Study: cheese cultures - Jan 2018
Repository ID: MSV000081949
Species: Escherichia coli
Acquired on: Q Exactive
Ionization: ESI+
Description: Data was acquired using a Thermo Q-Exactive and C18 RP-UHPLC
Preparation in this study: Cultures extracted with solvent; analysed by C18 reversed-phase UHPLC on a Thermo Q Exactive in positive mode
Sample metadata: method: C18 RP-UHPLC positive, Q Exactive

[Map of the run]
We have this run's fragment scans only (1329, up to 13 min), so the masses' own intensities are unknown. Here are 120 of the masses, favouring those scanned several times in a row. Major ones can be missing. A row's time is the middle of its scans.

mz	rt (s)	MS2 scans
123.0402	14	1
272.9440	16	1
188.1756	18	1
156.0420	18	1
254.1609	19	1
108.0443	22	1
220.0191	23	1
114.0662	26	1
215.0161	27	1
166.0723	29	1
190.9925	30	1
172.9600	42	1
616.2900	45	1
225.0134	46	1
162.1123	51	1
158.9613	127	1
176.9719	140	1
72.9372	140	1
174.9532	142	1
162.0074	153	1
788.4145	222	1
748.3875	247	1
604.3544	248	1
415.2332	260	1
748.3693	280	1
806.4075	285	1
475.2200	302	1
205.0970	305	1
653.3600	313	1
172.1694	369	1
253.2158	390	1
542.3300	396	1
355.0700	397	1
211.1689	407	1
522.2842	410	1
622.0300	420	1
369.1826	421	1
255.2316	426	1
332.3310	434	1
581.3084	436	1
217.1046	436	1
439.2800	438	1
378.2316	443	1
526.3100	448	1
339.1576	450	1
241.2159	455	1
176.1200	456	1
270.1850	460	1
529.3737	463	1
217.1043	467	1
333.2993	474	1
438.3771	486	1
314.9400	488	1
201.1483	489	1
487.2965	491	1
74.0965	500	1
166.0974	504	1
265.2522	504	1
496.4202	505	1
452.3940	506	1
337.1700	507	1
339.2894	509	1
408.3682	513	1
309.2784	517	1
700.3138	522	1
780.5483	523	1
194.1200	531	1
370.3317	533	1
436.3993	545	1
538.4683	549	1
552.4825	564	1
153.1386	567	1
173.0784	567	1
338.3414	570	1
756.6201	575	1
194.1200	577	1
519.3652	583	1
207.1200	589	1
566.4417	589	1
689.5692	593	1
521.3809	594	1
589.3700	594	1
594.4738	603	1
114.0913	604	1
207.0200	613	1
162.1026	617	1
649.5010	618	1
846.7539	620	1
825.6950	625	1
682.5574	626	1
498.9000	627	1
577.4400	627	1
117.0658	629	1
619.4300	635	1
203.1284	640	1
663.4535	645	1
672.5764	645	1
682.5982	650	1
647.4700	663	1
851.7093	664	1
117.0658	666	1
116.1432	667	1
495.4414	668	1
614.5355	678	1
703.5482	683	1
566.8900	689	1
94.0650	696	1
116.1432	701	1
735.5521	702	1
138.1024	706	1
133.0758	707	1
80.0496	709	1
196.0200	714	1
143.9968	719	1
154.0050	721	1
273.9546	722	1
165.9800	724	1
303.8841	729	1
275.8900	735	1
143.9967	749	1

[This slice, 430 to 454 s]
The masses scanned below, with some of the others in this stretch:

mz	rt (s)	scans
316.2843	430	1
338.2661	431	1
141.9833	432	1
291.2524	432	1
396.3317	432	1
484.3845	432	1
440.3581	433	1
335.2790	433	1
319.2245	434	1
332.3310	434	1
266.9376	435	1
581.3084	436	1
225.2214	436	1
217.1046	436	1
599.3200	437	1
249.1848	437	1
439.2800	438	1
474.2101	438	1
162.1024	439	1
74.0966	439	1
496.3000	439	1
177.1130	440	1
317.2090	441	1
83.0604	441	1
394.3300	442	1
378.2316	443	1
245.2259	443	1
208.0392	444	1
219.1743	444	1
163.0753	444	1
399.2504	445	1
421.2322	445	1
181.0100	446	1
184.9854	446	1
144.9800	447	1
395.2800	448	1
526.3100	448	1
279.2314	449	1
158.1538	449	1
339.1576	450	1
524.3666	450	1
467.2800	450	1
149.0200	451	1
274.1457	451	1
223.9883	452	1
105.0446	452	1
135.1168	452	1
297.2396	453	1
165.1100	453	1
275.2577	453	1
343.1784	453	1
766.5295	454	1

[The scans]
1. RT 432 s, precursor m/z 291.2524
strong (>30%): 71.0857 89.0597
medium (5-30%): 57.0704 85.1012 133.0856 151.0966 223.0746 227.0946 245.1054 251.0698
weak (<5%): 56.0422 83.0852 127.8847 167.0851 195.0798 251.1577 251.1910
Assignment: Assigned ions: 151.0966 C6H15O4+, 85.1012 C6H13+, 71.0857 C5H11+, 57.0704 C4H9+. Likely 2-[2-(2-decoxyethoxy)ethoxy]ethanol, CCCCCCCCCCOCCOCCOCCO or a close isomer (C16H34O4, [M+H]+). Estimated probability 0.71.

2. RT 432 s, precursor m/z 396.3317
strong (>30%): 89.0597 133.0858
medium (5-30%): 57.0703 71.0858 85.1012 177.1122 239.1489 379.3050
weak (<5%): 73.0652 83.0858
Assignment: Tentatively 2-[2-[2-[2-(2-decoxyethoxy)ethoxy]ethoxy]ethoxy]ethanol, CCCCCCCCCCOCCOCCOCCOCCOCCO or a related isomer (C20H42O6, [M+NH4]+). Estimated probability 0.53. Likely class: Organooxygen compounds.

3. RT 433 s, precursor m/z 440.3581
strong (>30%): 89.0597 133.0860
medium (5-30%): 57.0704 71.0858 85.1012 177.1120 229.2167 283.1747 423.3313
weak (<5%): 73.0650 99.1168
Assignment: Assigned product ions: 133.0860 C6H13O3+, 89.0597 C4H9O2+, 85.1012 C6H13+, 71.0858 C5H11+. Tentatively CCCCCCCCCCOCCOCCOCCOCCOCCOCCO or a related isomer (C22H46O7, [M+NH4]+). Estimated probability 0.64. Likely class: Organooxygen compounds.

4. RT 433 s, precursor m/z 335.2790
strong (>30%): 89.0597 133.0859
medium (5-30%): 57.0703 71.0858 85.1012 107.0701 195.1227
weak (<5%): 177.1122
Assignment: Assigned ions: 195.1227 C8H19O5+, 85.1012 C6H13+, 71.0858 C5H11+, 57.0703 C4H9+. Tentatively 2-[2-[2-(2-decoxyethoxy)ethoxy]ethoxy]ethanol, CCCCCCCCCCOCCOCCOCCOCCO or a related isomer (C18H38O5, [M+H]+). Estimated probability 0.70. Likely class: Organooxygen compounds.

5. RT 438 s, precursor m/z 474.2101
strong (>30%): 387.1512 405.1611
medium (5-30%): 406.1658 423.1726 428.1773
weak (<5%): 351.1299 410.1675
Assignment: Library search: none. Ranked ion formulas (unconfirmed): C18H37NO11P+ 0.14.

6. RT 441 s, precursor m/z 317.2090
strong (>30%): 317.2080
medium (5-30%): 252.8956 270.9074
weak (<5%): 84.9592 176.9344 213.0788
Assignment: Tentative composition C18H30NaO3+. Another ion of the same compound would help confirm this.

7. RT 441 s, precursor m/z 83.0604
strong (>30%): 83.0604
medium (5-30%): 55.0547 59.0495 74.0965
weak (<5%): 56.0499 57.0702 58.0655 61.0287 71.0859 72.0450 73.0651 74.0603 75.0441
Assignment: Tentative composition C4H7N2+.

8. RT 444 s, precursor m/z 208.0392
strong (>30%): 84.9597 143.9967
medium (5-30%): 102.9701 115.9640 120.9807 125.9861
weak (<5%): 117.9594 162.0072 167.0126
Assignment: Probably not a sample metabolite as such: calcium adduct ion, CaC7H10N3O2+. Estimated probability 0.80.

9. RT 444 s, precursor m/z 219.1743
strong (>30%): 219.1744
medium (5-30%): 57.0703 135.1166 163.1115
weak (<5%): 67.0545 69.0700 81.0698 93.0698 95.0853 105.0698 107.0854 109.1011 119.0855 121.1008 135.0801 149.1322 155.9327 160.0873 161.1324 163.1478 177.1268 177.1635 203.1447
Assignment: Fragments: 163.1115 C11H15O+, 135.1166 C10H15+, 121.1008 C9H13+, 57.0703 C4H9+. Likely formula C15H22O ([M+H]+, ion C15H23O+). Estimated probability 0.85.
Ranked candidates for C15H22O [M+H]+: 3,5-Di-tert-butylbenzaldehyde, CC(C)(C)c1cc(C=O)cc(C(C)(C)C)c1: 0.16; something else: 0.84

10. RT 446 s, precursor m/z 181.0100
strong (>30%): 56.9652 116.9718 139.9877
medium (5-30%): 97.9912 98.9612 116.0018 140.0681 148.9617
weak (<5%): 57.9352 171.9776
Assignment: Reads as inorganic or metal-containing ion. Estimated probability 0.80.

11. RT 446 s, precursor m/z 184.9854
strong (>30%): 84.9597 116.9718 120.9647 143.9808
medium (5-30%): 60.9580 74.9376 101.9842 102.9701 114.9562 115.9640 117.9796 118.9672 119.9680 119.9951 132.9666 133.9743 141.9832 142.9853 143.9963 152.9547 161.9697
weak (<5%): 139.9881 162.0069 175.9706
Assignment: Reads as inorganic or metal-containing ion. Estimated probability 0.80.

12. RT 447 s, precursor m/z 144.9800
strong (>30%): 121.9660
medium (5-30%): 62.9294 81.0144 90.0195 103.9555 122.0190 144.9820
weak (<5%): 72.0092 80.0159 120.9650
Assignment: Reads as inorganic or metal-containing ion. A better scan would help confirm this. Estimated probability 0.78.

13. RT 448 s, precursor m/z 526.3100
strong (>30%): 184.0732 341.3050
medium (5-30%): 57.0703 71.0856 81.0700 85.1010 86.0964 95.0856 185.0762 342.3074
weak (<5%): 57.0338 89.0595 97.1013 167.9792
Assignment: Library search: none. No confident formula. By mass alone: 95.0856 C7H11+, 85.1010 C6H13+, 81.0700 C6H9+, 71.0856 C5H11+, 57.0703 C4H9+.

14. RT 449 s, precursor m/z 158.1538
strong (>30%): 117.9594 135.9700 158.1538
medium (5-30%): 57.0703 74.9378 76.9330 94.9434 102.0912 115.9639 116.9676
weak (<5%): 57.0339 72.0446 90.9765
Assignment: Fragments: 102.0912 C5H12NO+, 57.0703 C4H9+, 57.0339 C3H5O+. Tentative composition C9H20NO+. Some main peaks are unassigned, so the spectrum may be mixed.

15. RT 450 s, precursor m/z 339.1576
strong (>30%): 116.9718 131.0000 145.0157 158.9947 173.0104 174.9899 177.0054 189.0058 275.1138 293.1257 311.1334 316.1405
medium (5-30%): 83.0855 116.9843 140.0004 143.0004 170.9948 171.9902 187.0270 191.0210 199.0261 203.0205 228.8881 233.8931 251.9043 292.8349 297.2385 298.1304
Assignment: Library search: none. No confident formula. By mass alone: 83.0855 C6H11+.

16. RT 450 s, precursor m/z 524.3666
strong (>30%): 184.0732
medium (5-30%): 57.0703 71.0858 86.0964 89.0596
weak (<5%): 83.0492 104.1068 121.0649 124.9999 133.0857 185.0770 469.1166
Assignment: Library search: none. No confident formula. By mass alone: 89.0596 C4H9O2+, 86.0964 C5H12N+, 71.0858 C5H11+, 57.0703 C4H9+.

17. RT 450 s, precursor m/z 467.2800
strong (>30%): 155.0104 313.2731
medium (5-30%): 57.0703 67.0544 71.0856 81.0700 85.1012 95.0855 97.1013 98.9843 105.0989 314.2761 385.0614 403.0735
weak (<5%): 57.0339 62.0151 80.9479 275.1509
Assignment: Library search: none. No confident formula. By mass alone: 95.0855 C7H11+, 85.1012 C6H13+, 81.0700 C6H9+, 71.0856 C5H11+, 57.0703 C4H9+.

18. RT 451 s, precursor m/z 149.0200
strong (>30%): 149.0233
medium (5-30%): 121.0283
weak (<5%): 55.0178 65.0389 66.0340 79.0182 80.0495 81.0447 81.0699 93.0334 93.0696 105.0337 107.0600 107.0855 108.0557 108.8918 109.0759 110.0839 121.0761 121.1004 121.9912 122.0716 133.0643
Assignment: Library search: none. No confident formula. By mass alone: 93.0334 C6H5O+, 79.0182 C5H3O+, 65.0389 C5H5+.

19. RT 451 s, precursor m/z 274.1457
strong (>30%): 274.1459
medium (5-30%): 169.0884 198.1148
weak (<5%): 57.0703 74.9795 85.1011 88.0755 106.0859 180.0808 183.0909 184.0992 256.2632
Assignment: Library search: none. No confident formula. By mass alone: 106.0859 C4H12NO2+, 88.0755 C4H10NO+, 85.1011 C6H13+, 57.0703 C4H9+.

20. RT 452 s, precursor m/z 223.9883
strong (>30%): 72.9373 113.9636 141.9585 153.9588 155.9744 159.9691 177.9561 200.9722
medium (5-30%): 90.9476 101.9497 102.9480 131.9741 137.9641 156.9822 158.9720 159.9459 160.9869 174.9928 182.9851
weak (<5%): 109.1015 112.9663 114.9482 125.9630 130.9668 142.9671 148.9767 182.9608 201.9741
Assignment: Reads as inorganic or metal-containing ion. Estimated probability 0.80.

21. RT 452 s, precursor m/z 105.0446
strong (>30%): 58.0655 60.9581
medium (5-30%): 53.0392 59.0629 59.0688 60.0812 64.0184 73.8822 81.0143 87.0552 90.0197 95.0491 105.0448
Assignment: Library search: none. No confident formula. By mass alone: 64.0184 C4H2N+, 53.0392 C4H5+.

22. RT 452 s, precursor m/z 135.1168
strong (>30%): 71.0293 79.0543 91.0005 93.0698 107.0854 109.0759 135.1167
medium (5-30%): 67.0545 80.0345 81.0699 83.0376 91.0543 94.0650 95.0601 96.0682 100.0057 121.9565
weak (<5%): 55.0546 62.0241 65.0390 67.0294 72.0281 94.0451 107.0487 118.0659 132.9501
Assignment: Fragments: 107.0854 C8H11+, 93.0698 C7H9+, 91.0543 C7H7+, 79.0543 C6H7+. Composition C10H15+; not identified further.

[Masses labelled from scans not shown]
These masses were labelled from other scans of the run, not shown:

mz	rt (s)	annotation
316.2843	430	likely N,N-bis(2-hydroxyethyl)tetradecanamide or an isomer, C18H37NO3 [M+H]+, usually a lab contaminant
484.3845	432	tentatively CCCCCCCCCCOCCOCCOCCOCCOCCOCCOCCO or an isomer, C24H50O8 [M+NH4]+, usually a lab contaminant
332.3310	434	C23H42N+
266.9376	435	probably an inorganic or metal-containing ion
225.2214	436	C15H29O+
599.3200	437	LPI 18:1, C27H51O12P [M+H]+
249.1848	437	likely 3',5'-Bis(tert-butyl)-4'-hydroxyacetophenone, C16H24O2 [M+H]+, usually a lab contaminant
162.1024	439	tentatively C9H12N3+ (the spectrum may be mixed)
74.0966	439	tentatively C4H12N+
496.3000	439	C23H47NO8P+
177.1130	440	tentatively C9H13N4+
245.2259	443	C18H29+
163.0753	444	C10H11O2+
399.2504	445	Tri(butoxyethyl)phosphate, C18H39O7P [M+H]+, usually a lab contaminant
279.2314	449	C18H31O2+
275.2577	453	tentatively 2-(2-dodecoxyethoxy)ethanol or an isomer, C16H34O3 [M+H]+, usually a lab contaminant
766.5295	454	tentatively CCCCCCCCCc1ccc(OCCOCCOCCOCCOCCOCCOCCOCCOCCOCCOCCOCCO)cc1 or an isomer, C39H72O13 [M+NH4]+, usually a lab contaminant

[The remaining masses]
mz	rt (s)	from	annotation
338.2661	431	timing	probably [M+Na]+ of the molecule that gives 316.2843 (likely N,N-bis(2-hydroxyethyl)tetradecanamide or an isomer), usually a lab contaminant
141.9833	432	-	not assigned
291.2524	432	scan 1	likely 2-[2-(2-decoxyethoxy)ethoxy]ethanol or an isomer, C16H34O4 [M+H]+, usually a lab contaminant
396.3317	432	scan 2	tentatively 2-[2-[2-[2-(2-decoxyethoxy)ethoxy]ethoxy]ethoxy]ethanol or an isomer, C20H42O6 [M+NH4]+, usually a lab contaminant
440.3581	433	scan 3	tentatively CCCCCCCCCCOCCOCCOCCOCCOCCOCCO or an isomer, C22H46O7 [M+NH4]+, usually a lab contaminant
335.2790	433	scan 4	tentatively 2-[2-[2-(2-decoxyethoxy)ethoxy]ethoxy]ethanol or an isomer, C18H38O5 [M+H]+, usually a lab contaminant
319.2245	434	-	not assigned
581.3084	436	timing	probably [M+H-H2O]+ of the molecule that gives 599.3200 (LPI 18:1)
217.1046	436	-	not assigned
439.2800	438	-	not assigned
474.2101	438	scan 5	not assigned
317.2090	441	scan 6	tentatively C18H30NaO3+
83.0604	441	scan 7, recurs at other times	tentatively C4H7N2+ (perhaps background, or a peak's tail)
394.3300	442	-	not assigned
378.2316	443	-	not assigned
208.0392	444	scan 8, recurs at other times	probably a calcium adduct ion (perhaps background, or a peak's tail)
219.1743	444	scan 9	probably C15H22O [M+H]+
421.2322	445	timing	probably [M+Na]+ of the molecule that gives 399.2504 (Tri(butoxyethyl)phosphate), usually a lab contaminant
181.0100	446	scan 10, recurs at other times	probably an inorganic or metal-containing ion (perhaps background, or a peak's tail)
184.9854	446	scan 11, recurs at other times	probably an inorganic or metal-containing ion (perhaps background, or a peak's tail)
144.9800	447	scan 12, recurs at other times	probably an inorganic or metal-containing ion (perhaps background, or a peak's tail)
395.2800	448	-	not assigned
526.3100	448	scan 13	not assigned
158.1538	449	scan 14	tentatively C9H20NO+ (the spectrum may be mixed)
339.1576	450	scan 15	not assigned
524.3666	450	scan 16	not assigned
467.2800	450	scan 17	not assigned
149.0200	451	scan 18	not assigned
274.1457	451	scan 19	not assigned
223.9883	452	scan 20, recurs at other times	probably an inorganic or metal-containing ion (perhaps background, or a peak's tail)
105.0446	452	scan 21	not assigned
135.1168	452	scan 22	probably C10H15+
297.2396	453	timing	probably [M+Na]+ of the molecule that gives 275.2577 (tentatively 2-(2-dodecoxyethoxy)ethanol or an isomer), usually a lab contaminant
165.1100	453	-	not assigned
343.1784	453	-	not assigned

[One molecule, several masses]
- At 430 s, 2 masses probably come from one molecule, likely N,N-bis(2-hydroxyethyl)tetradecanamide or an isomer (C18H37NO3), usually a lab contaminant: 316.2843 [M+H]+ and 338.2661 [M+Na]+.
- At 437 s, 2 masses probably come from one molecule, LPI 18:1 (C27H51O12P): 599.3200 [M+H]+ and 581.3084 [M+H-H2O]+.
- At 445 s, 2 masses probably come from one molecule, Tri(butoxyethyl)phosphate (C18H39O7P), usually a lab contaminant: 399.2504 [M+H]+ and 421.2322 [M+Na]+.
- At 453 s, 2 masses probably come from one molecule, tentatively 2-(2-dodecoxyethoxy)ethanol or an isomer (C16H34O3), usually a lab contaminant: 275.2577 [M+H]+ and 297.2396 [M+Na]+.